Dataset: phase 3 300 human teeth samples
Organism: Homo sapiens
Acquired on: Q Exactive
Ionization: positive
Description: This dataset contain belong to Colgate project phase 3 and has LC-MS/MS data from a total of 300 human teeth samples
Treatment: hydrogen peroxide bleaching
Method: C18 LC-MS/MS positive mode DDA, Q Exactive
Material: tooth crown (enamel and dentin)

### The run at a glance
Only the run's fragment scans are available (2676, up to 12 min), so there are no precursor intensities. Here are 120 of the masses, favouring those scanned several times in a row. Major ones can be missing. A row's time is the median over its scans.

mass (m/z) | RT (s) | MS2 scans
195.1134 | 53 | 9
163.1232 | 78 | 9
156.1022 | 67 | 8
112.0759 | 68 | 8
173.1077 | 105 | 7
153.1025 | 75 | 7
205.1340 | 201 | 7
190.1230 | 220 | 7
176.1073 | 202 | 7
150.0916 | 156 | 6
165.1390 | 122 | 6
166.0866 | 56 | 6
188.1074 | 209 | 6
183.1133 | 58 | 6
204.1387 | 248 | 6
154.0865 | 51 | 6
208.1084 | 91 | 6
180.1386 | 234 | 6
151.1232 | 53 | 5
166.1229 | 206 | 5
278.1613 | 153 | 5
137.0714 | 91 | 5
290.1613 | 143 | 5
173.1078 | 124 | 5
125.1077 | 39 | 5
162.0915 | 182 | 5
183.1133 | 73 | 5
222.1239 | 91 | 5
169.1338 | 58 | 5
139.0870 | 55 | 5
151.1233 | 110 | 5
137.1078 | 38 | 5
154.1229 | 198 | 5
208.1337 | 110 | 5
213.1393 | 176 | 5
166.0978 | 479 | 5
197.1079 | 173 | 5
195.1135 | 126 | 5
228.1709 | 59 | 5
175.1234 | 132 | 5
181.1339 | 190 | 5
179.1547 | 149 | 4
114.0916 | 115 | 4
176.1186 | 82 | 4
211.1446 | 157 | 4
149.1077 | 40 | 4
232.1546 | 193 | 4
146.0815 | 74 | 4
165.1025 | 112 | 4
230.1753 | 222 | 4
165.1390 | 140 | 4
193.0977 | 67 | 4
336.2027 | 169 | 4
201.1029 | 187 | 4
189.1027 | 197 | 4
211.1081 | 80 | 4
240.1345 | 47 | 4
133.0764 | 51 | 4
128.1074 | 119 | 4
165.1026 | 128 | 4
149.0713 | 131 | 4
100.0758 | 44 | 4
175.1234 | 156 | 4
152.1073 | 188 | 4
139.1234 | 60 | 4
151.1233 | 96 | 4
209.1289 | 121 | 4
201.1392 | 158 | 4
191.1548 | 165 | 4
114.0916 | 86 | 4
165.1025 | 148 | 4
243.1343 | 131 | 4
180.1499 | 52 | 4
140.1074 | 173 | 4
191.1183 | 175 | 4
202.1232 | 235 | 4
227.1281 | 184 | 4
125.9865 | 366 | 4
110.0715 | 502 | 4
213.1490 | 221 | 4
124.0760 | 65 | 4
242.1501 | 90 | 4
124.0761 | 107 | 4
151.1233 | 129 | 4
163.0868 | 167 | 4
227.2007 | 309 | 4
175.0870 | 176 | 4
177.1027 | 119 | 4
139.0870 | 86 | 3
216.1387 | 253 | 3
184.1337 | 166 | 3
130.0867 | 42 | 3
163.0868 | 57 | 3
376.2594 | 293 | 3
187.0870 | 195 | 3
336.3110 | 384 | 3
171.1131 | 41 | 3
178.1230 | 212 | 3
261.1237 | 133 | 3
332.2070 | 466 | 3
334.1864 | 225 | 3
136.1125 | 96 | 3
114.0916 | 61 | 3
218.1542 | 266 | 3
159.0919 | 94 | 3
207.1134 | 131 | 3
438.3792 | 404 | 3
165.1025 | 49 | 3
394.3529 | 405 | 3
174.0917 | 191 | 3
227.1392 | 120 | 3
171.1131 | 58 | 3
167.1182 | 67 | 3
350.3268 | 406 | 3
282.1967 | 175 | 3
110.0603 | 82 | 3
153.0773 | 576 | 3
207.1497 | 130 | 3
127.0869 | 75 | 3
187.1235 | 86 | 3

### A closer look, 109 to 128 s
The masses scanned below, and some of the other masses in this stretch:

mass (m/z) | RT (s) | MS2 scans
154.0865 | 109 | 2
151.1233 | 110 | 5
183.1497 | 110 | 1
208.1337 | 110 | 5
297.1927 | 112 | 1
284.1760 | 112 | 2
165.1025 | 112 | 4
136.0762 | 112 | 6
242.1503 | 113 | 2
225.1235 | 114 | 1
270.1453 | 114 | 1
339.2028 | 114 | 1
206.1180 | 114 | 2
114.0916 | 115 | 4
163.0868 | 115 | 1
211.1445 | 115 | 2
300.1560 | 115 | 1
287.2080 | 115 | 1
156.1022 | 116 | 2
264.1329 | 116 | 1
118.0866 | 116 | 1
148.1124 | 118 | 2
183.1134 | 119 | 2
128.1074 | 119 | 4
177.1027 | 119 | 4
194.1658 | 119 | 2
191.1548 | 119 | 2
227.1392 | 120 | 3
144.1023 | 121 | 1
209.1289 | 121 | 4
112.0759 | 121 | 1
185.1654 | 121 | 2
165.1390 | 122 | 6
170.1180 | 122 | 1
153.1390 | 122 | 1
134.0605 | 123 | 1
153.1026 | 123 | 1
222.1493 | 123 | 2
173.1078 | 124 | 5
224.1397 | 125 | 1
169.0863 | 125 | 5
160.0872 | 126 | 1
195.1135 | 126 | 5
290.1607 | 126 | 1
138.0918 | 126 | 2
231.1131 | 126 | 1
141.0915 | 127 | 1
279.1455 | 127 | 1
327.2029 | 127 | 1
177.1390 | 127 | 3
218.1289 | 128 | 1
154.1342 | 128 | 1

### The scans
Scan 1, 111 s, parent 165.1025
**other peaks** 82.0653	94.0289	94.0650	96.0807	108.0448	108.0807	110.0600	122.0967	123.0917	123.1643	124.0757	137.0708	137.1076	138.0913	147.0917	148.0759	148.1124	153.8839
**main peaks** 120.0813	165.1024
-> Composition C9H13N2O+; not identified further.
Assigned peaks: m/z 82.0653 C5H8N+ loss of C4H5NO; m/z 94.0289 C5H4NO+ loss of C4H9N; m/z 94.0650 C6H8N+ loss of C3H5NO; m/z 96.0807 C6H10N+ loss of C3H3NO; m/z 108.0448 C6H6NO+ loss of C3H7N; m/z 108.0807 C7H10N+ loss of C2H3NO; m/z 110.0600 C6H8NO+ loss of C3H5N; m/z 120.0813 C8H10N+ loss of CH3NO; m/z 122.0967 C8H12N+ loss of HNCO; m/z 123.0917 C7H11N2+ loss of C2H2O; m/z 124.0757 C7H10NO+ loss of C2H3N; m/z 137.0708 C7H9N2O+ loss of C2H4; m/z 137.1076 C8H13N2+ loss of CO; m/z 138.0913 C8H12NO+ loss of HCN; m/z 147.0917 C9H11N2+ loss of H2O; m/z 148.0759 C9H10NO+ loss of NH3; m/z 165.1024 C9H13N2O+ (precursor)

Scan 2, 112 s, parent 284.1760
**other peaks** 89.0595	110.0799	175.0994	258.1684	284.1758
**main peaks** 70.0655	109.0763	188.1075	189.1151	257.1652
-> Composition C17H22N3O+; not identified further.
Assigned peaks: m/z 70.0655 C4H8N+; m/z 109.0763 C6H9N2+; m/z 188.1075 C12H14NO+ loss of C5H8N2; m/z 189.1151 C12H15NO+•; m/z 257.1652 C16H21N2O+ loss of HCN; m/z 284.1758 C17H22N3O+ (precursor)

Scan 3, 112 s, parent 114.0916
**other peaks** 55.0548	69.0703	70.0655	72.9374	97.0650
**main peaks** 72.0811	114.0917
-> Composition C6H12NO+; not identified further.
Assigned peaks: m/z 55.0548 C4H7+ loss of C2H5NO; m/z 72.0811 C4H10N+ loss of C2H2O; m/z 114.0917 C6H12NO+ (precursor)

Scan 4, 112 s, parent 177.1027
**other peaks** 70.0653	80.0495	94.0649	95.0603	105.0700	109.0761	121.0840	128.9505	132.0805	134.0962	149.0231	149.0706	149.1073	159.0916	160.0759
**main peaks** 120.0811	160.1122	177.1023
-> Likely formula C10H12N2O ([M+H]+, ion C10H13N2O+).
Assigned peaks: m/z 109.0761 C6H9N2+ loss of C4H4O; m/z 120.0811 C8H10N+ loss of C2H3NO; m/z 134.0962 C9H12N+ loss of HNCO; m/z 149.1073 C9H13N2+ loss of CO; m/z 159.0916 C10H11N2+ loss of H2O; m/z 160.0759 C10H10NO+ loss of NH3; m/z 177.1023 C10H13N2O+ (precursor)

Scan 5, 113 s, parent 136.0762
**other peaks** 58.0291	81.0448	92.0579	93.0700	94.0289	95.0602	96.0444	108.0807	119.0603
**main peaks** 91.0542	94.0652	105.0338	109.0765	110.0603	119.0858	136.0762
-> Composition C8H10NO+; not identified further.
Assigned peaks: m/z 58.0291 C2H4NO+ loss of C6H6; m/z 91.0542 C7H7+ loss of CH3NO; m/z 93.0700 C7H9+ loss of HNCO; m/z 94.0289 C5H4NO+ loss of C3H6; m/z 94.0652 C6H8N+ loss of C2H2O; m/z 96.0444 C5H6NO+ loss of C3H4; m/z 105.0338 C7H5O+ loss of CH5N; m/z 108.0807 C7H10N+ loss of CO; m/z 110.0603 C6H8NO+ loss of C2H2; m/z 136.0762 C8H10NO+ (precursor)

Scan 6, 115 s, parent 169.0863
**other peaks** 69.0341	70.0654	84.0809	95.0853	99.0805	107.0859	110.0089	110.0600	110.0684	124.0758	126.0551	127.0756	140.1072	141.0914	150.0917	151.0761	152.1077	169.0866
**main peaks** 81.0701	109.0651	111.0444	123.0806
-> Composition C9H13O3+; not identified further. May be an in-source fragment.
Assigned peaks: m/z 69.0341 C4H5O+; m/z 81.0701 C6H9+ loss of C3H4O3; m/z 99.0805 C6H11O+ loss of C3H2O2; m/z 107.0859 C8H11+ loss of CH2O3; m/z 109.0651 C7H9O+ loss of C2H4O2; m/z 111.0444 C6H7O2+ loss of C3H6O; m/z 123.0806 C8H11O+ loss of CH2O2; m/z 127.0756 C7H11O2+ loss of C2H2O; m/z 141.0914 C8H13O2+ loss of CO; m/z 151.0761 C9H11O2+ loss of H2O; m/z 169.0866 C9H13O3+ (precursor)

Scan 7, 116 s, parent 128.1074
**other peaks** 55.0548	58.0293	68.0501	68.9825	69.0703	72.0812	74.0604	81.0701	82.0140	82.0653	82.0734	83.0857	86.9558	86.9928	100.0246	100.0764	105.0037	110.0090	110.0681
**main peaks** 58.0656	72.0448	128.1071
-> Composition C7H14NO+; not identified further.
Assigned peaks: m/z 55.0548 C4H7+ loss of C3H7NO; m/z 58.0293 C2H4NO+ loss of C5H10; m/z 58.0656 C3H8N+ loss of C4H6O; m/z 69.0703 C5H9+ loss of C2H5NO; m/z 72.0448 C3H6NO+ loss of C4H8; m/z 128.1071 C7H14NO+ (precursor)

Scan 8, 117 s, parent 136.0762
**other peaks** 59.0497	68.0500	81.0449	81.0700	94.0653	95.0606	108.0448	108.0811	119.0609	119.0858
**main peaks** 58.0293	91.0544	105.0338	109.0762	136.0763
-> Composition C8H10NO+; not identified further.
Assigned peaks: m/z 58.0293 C2H4NO+ loss of C6H6; m/z 59.0497 C3H7O+ loss of C5H3N; m/z 68.0500 C4H6N+ loss of C4H4O; m/z 81.0700 C6H9+ loss of C2HNO; m/z 91.0544 C7H7+ loss of CH3NO; m/z 94.0653 C6H8N+ loss of C2H2O; m/z 105.0338 C7H5O+ loss of CH5N; m/z 108.0448 C6H6NO+ loss of C2H4; m/z 108.0811 C7H10N+ loss of CO; m/z 136.0763 C8H10NO+ (precursor)

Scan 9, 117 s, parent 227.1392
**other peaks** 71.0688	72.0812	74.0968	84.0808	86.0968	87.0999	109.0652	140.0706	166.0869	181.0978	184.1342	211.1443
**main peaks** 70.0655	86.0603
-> Likely formula C11H18N2O3 ([M+H]+, ion C11H19N2O3+). Likely class: Carboxylic acids and derivatives.
Assigned peaks: m/z 70.0655 C4H8N+; m/z 86.0603 C4H8NO+; m/z 86.0968 C5H12N+; m/z 166.0869 C9H12NO2+ loss of C2H7NO; m/z 181.0978 C9H13N2O2+ loss of C2H6O

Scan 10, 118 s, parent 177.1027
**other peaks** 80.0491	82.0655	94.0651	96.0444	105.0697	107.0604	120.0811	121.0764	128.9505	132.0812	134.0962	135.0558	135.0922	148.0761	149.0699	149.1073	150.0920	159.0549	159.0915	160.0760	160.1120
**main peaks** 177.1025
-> Composition C10H13N2O+; not identified further.
Assigned peaks: m/z 80.0491 C5H6N+ loss of C5H7NO; m/z 82.0655 C5H8N+ loss of C5H5NO; m/z 94.0651 C6H8N+ loss of C4H5NO; m/z 96.0444 C5H6NO+ loss of C5H7N; m/z 105.0697 C8H9+ loss of C2H4N2O; m/z 107.0604 C6H7N2+ loss of C4H6O; m/z 120.0811 C8H10N+ loss of C2H3NO; m/z 121.0764 C7H9N2+ loss of C3H4O; m/z 132.0812 C9H10N+ loss of CH3NO; m/z 134.0962 C9H12N+ loss of HNCO; m/z 135.0558 C7H7N2O+ loss of C3H6; m/z 135.0922 C8H11N2+ loss of C2H2O; m/z 148.0761 C9H10NO+ loss of CH3N; m/z 149.1073 C9H13N2+ loss of CO; m/z 150.0920 C9H12NO+ loss of HCN; m/z 159.0915 C10H11N2+ loss of H2O; m/z 160.0760 C10H10NO+ loss of NH3; m/z 177.1025 C10H13N2O+ (precursor)

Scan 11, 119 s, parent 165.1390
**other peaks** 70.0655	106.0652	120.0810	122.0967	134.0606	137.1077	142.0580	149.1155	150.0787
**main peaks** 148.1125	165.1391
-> Composition C10H17N2+; not identified further.
Assigned peaks: m/z 70.0655 C4H8N+ loss of C6H9N; m/z 106.0652 C7H8N+ loss of C3H9N; m/z 120.0810 C8H10N+ loss of C2H7N; m/z 122.0967 C8H12N+ loss of C2H5N; m/z 137.1077 C8H13N2+ loss of C2H4; m/z 148.1125 C10H14N+ loss of NH3; m/z 165.1391 C10H17N2+ (precursor)

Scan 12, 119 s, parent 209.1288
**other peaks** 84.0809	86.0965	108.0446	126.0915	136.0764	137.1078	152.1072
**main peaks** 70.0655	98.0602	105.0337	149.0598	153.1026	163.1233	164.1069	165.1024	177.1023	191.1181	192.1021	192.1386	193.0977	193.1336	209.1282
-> Composition C11H17N2O2+; not identified further.
Assigned peaks: m/z 70.0655 C4H8N+; m/z 84.0809 C5H10N+; m/z 86.0965 C5H12N+; m/z 98.0602 C5H8NO+; m/z 105.0337 C7H5O+; m/z 108.0446 C6H6NO+; m/z 126.0915 C7H12NO+ loss of C4H5NO; m/z 136.0764 C8H10NO+ loss of C3H7NO; m/z 137.1078 C8H13N2+ loss of C3H4O2; m/z 149.0598 C9H9O2+ loss of C2H8N2; m/z 152.1072 C9H14NO+ loss of C2H3NO; m/z 153.1026 C8H13N2O+ loss of C3H4O; m/z 163.1233 C10H15N2+ loss of CH2O2; m/z 164.1069 C10H14NO+ loss of CH3NO; m/z 165.1024 C9H13N2O+ loss of C2H4O; m/z 177.1023 C10H13N2O+ loss of CH4O; m/z 191.1181 C11H15N2O+ loss of H2O; m/z 192.1021 C11H14NO2+ loss of NH3; m/z 193.0977 C10H13N2O2+ loss of CH4; m/z 209.1282 C11H17N2O2+ (precursor)

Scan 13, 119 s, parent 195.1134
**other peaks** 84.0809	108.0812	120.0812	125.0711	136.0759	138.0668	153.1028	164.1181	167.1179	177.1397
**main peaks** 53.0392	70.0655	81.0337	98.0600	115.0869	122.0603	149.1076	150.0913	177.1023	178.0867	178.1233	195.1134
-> Composition C10H15N2O2+; not identified further.
Assigned peaks: m/z 53.0392 C4H5+; m/z 70.0655 C4H8N+; m/z 81.0337 C5H5O+; m/z 84.0809 C5H10N+; m/z 98.0600 C5H8NO+ loss of C5H7NO; m/z 108.0812 C7H10N+ loss of C3H5NO2; m/z 115.0869 C5H11N2O+ loss of C5H4O; m/z 120.0812 C8H10N+ loss of C2H5NO2; m/z 122.0603 C7H8NO+ loss of C3H7NO; m/z 125.0711 C6H9N2O+ loss of C4H6O; m/z 136.0759 C8H10NO+ loss of C2H5NO; m/z 149.1076 C9H13N2+ loss of CH2O2; m/z 150.0913 C9H12NO+ loss of CH3NO; m/z 153.1028 C8H13N2O+ loss of C2H2O; m/z 167.1179 C9H15N2O+ loss of CO; m/z 177.1023 C10H13N2O+ loss of H2O; m/z 178.0867 C10H12NO2+ loss of NH3; m/z 195.1134 C10H15N2O2+ (precursor)

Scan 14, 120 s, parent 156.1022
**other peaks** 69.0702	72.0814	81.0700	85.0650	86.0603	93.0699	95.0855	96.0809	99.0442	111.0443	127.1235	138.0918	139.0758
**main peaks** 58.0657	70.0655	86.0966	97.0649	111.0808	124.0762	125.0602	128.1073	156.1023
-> Composition C8H14NO2+; not identified further.
Assigned peaks: m/z 58.0657 C3H8N+ loss of C5H6O2; m/z 69.0702 C5H9+ loss of C3H5NO2; m/z 70.0655 C4H8N+ loss of C4H6O2; m/z 72.0814 C4H10N+ loss of C4H4O2; m/z 81.0700 C6H9+ loss of C2H5NO2; m/z 85.0650 C5H9O+ loss of C3H5NO; m/z 86.0603 C4H8NO+ loss of C4H6O; m/z 86.0966 C5H12N+ loss of C3H2O2; m/z 93.0699 C7H9+ loss of CH5NO2; m/z 95.0855 C7H11+ loss of CH3NO2; m/z 96.0809 C6H10N+ loss of C2H4O2; m/z 97.0649 C6H9O+ loss of C2H5NO; m/z 99.0442 C5H7O2+ loss of C3H7N; m/z 111.0443 C6H7O2+ loss of C2H7N; m/z 111.0808 C7H11O+ loss of CH3NO; m/z 124.0762 C7H10NO+ loss of CH4O; m/z 125.0602 C7H9O2+ loss of CH5N; m/z 128.1073 C7H14NO+ loss of CO; m/z 138.0918 C8H12NO+ loss of H2O; m/z 139.0758 C8H11O2+ loss of NH3; m/z 156.1023 C8H14NO2+ (precursor)

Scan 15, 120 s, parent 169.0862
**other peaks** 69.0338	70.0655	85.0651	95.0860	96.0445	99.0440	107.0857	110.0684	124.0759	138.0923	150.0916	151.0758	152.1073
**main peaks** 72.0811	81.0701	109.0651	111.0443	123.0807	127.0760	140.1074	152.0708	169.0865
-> Likely formula C9H12O3 ([M+H]+, ion C9H13O3+).
Candidates for C9H12O3 [M+H]+, with the chance of each: 3-methyl-2-(3-oxobutyl)-2H-furan-5-one, CC(=O)CCC1OC(=O)C=C1C, p=40%; 3,5-dimethyl-5-(2-oxopropyl)furan-2-one, CC(=O)CC1(C)C=C(C)C(=O)O1, p=10%; CC(=O)CCC1=C(C)COC1=O (in silico), p=5%; not listed, p=45%
Assigned peaks: m/z 69.0338 C4H5O+; m/z 81.0701 C6H9+ loss of C3H4O3; m/z 85.0651 C5H9O+ loss of C4H4O2; m/z 95.0860 C7H11+ loss of C2H2O3; m/z 99.0440 C5H7O2+ loss of C4H6O; m/z 107.0857 C8H11+ loss of CH2O3; m/z 109.0651 C7H9O+ loss of C2H4O2; m/z 111.0443 C6H7O2+ loss of C3H6O; m/z 123.0807 C8H11O+ loss of CH2O2; m/z 127.0760 C7H11O2+ loss of C2H2O; m/z 151.0758 C9H11O2+ loss of H2O; m/z 169.0865 C9H13O3+ (precursor)

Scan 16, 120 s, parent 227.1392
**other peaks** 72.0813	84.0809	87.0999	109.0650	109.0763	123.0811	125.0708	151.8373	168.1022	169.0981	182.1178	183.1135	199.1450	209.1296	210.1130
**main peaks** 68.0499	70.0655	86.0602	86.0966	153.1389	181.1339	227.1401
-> Likely formula C11H18N2O3 ([M+H]+, ion C11H19N2O3+). Likely class: Carboxylic acids and derivatives.
Candidates for C11H18N2O3 [M+H]+, with the chance of each: CC(C)CC1NC(=O)C2C(O)CCN2C1=O, p=27%; cyclo(L-Leu-L-4-Hyp), CC(C)CC1NC(=O)C2CC(O)CN2C1=O, p=12%; cyclo(2-Hydroxy-Pro-Leu), CC(C)CC1NC(=O)C2(O)CCCN2C1=O, p=9%; CCC(C)C1NC(=O)C2C(O)CCN2C1=O, p=6%; CC(C)CC1N=C(O)C2CCC(O)N2C1=O, p=6%; not listed, p=40%
Assigned peaks: m/z 68.0499 C4H6N+; m/z 70.0655 C4H8N+; m/z 72.0813 C4H10N+; m/z 86.0602 C4H8NO+; m/z 86.0966 C5H12N+; m/z 109.0650 C7H9O+; m/z 123.0811 C8H11O+; m/z 153.1389 C9H17N2+ loss of C2H2O3; m/z 168.1022 C9H14NO2+ loss of C2H5NO; m/z 181.1339 C10H17N2O+ loss of CH2O2; m/z 183.1135 C9H15N2O2+ loss of C2H4O; m/z 199.1450 C10H19N2O2+ loss of CO; m/z 209.1296 C11H17N2O2+ loss of H2O; m/z 210.1130 C11H16NO3+ loss of NH3; m/z 227.1401 C11H19N2O3+ (precursor)

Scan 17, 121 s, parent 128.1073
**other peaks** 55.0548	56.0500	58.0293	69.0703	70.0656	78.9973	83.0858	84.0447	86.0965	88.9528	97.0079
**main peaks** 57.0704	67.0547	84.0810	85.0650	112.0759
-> Composition C7H14NO+; not identified further.
Assigned peaks: m/z 55.0548 C4H7+ loss of C3H7NO; m/z 57.0704 C4H9+ loss of C3H5NO; m/z 67.0547 C5H7+ loss of C2H7NO; m/z 70.0656 C4H8N+ loss of C3H6O; m/z 84.0810 C5H10N+ loss of C2H4O; m/z 85.0650 C5H9O+ loss of C2H5N; m/z 112.0759 C6H10NO+ loss of CH4

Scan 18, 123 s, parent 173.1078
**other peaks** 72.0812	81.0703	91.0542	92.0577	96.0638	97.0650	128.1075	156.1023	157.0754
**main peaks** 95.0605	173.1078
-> Composition C11H13N2+; not identified further.
Assigned peaks: m/z 81.0703 C6H9+ loss of C5H4N2; m/z 91.0542 C7H7+ loss of C4H6N2; m/z 95.0605 C5H7N2+ loss of C6H6; m/z 173.1078 C11H13N2+ (precursor)

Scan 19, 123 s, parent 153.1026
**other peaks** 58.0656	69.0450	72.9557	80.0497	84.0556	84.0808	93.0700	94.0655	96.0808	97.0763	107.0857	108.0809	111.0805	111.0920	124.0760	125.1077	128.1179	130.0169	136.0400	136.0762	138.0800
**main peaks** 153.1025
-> Composition C8H13N2O+; not identified further.
Assigned peaks: m/z 58.0656 C3H8N+ loss of C5H5NO; m/z 69.0450 C3H5N2+ loss of C5H8O; m/z 80.0497 C5H6N+ loss of C3H7NO; m/z 84.0808 C5H10N+ loss of C3H3NO; m/z 93.0700 C7H9+ loss of CH4N2O; m/z 94.0655 C6H8N+ loss of C2H5NO; m/z 96.0808 C6H10N+ loss of C2H3NO; m/z 97.0763 C5H9N2+ loss of C3H4O; m/z 108.0809 C7H10N+ loss of CH3NO; m/z 111.0805 C7H11O+ loss of CH2N2; m/z 111.0920 C6H11N2+ loss of C2H2O; m/z 124.0760 C7H10NO+ loss of CH3N; m/z 125.1077 C7H13N2+ loss of CO; m/z 136.0762 C8H10NO+ loss of NH3; m/z 138.0800 C7H10N2O+•; m/z 153.1025 C8H13N2O+ (precursor)

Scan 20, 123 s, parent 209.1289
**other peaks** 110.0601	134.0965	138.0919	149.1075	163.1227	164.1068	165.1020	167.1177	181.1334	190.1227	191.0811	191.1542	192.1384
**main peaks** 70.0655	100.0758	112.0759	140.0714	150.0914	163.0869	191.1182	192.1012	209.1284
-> Composition C11H17N2O2+; not identified further.
Assigned peaks: m/z 70.0655 C4H8N+; m/z 100.0758 C5H10NO+; m/z 110.0601 C6H8NO+ loss of C5H9NO; m/z 112.0759 C6H10NO+ loss of C5H7NO; m/z 134.0965 C9H12N+ loss of C2H5NO2; m/z 138.0919 C8H12NO+ loss of C3H5NO; m/z 140.0714 C7H10NO2+ loss of C4H7N; m/z 149.1075 C9H13N2+ loss of C2H4O2; m/z 150.0914 C9H12NO+ loss of C2H5NO; m/z 163.0869 C9H11N2O+ loss of C2H6O; m/z 163.1227 C10H15N2+ loss of CH2O2; m/z 164.1068 C10H14NO+ loss of CH3NO; m/z 165.1020 C9H13N2O+ loss of C2H4O; m/z 167.1177 C9H15N2O+ loss of C2H2O; m/z 181.1334 C10H17N2O+ loss of CO; m/z 191.1182 C11H15N2O+ loss of H2O; m/z 209.1284 C11H17N2O2+ (precursor)

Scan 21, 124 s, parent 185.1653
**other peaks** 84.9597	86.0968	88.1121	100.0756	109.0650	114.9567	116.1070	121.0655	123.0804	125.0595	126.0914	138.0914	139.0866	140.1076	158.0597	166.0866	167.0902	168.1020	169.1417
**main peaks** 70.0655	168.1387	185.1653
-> Composition C10H21N2O+; not identified further.
Assigned peaks: m/z 70.0655 C4H8N+; m/z 86.0968 C5H12N+ loss of C5H9NO; m/z 100.0756 C5H10NO+ loss of C5H11N; m/z 140.1076 C8H14NO+ loss of C2H7N; m/z 168.1387 C10H18NO+ loss of NH3; m/z 185.1653 C10H21N2O+ (precursor)

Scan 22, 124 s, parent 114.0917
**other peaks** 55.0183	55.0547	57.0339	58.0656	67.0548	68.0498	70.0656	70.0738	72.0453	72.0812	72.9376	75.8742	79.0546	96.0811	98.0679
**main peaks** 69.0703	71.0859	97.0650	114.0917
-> Likely formula C6H11NO ([M+H]+, ion C6H12NO+).
Assigned peaks: m/z 58.0656 C3H8N+ loss of C3H4O; m/z 67.0548 C5H7+ loss of CH5NO; m/z 68.0498 C4H6N+ loss of C2H6O; m/z 69.0703 C5H9+ loss of CH3NO; m/z 71.0859 C5H11+ loss of HNCO; m/z 72.0812 C4H10N+ loss of C2H2O; m/z 79.0546 C6H7+ loss of H2O + NH3; m/z 96.0811 C6H10N+ loss of H2O; m/z 97.0650 C6H9O+ loss of NH3; m/z 114.0917 C6H12NO+ (precursor)

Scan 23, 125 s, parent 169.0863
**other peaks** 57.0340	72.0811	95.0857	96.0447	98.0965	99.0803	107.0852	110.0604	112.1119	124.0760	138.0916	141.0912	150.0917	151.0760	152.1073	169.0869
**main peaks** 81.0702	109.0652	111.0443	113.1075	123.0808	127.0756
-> Likely formula C9H12O3 ([M+H]+, ion C9H13O3+).
Candidates for C9H12O3 [M+H]+, with the chance of each: 3-methyl-2-(3-oxobutyl)-2H-furan-5-one, CC(=O)CCC1OC(=O)C=C1C, p=22%; 3,5-dimethyl-5-(2-oxopropyl)furan-2-one, CC(=O)CC1(C)C=C(C)C(=O)O1, p=10%; CC(=O)CCC1=C(C)COC1=O (in silico), p=5%; not listed, p=63%
Assigned peaks: m/z 57.0340 C3H5O+; m/z 81.0702 C6H9+ loss of C3H4O3; m/z 95.0857 C7H11+ loss of C2H2O3; m/z 99.0803 C6H11O+ loss of C3H2O2; m/z 107.0852 C8H11+ loss of CH2O3; m/z 109.0652 C7H9O+ loss of C2H4O2; m/z 111.0443 C6H7O2+ loss of C3H6O; m/z 123.0808 C8H11O+ loss of CH2O2; m/z 127.0756 C7H11O2+ loss of C2H2O; m/z 141.0912 C8H13O2+ loss of CO; m/z 151.0760 C9H11O2+ loss of H2O; m/z 169.0869 C9H13O3+ (precursor)

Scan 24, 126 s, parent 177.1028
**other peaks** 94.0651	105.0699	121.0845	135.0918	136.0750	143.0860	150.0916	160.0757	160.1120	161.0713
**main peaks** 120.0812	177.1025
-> Composition C10H13N2O+; not identified further.
Assigned peaks: m/z 105.0699 C8H9+ loss of C2H4N2O; m/z 120.0812 C8H10N+ loss of C2H3NO; m/z 160.0757 C10H10NO+ loss of NH3; m/z 177.1025 C10H13N2O+ (precursor)

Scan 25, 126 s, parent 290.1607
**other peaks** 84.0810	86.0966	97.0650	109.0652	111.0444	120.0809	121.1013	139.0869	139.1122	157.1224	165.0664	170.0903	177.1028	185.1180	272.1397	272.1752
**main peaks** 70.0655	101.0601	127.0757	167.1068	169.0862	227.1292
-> Composition C13H24NO6+; not identified further.
Assigned peaks: m/z 97.0650 C6H9O+; m/z 101.0601 C5H9O2+; m/z 109.0652 C7H9O+; m/z 111.0444 C6H7O2+; m/z 121.1013 C9H13+; m/z 127.0757 C7H11O2+; m/z 139.1122 C9H15O+; m/z 157.1224 C9H17O2+; m/z 167.1068 C10H15O2+; m/z 169.0862 C9H13O3+; m/z 185.1180 C10H17O3+; m/z 227.1292 C12H19O4+ loss of CH5NO2

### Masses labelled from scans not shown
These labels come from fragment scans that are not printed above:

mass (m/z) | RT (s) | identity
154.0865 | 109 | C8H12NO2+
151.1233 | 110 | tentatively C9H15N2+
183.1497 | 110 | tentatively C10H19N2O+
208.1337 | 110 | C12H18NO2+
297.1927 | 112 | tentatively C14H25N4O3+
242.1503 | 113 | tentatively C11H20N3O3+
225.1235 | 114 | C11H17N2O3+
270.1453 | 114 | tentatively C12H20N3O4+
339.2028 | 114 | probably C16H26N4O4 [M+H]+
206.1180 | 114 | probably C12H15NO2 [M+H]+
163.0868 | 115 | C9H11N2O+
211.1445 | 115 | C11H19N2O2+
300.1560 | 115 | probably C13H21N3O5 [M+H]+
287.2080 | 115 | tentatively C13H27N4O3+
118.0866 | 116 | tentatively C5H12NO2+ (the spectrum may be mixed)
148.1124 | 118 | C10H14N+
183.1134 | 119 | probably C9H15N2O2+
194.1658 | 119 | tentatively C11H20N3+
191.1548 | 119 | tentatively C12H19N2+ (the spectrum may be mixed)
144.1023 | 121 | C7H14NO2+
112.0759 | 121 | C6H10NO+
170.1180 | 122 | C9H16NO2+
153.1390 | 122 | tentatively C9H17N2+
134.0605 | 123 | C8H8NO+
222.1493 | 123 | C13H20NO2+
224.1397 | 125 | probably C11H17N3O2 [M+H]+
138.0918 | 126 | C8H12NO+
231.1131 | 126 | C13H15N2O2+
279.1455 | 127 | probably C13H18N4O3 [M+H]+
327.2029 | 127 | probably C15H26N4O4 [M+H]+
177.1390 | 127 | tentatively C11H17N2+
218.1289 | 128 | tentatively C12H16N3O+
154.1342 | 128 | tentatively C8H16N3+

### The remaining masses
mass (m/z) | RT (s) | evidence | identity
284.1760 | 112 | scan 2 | C17H22N3O+
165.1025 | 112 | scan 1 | C9H13N2O+
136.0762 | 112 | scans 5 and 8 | C8H10NO+
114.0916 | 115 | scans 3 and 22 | probably C6H11NO [M+H]+
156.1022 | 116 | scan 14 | C8H14NO2+
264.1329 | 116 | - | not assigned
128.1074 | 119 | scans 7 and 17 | C7H14NO+
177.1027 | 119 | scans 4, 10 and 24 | probably C10H12N2O [M+H]+
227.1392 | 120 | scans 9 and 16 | probably C11H18N2O3 [M+H]+
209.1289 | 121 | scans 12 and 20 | C11H17N2O2+
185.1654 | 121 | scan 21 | C10H21N2O+
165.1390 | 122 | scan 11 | C10H17N2+
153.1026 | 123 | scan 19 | C8H13N2O+
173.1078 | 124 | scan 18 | C11H13N2+
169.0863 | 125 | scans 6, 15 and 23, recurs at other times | probably C9H12O3 [M+H]+ (perhaps background, or a peak's tail)
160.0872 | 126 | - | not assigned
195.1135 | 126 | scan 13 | C10H15N2O2+
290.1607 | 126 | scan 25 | C13H24NO6+
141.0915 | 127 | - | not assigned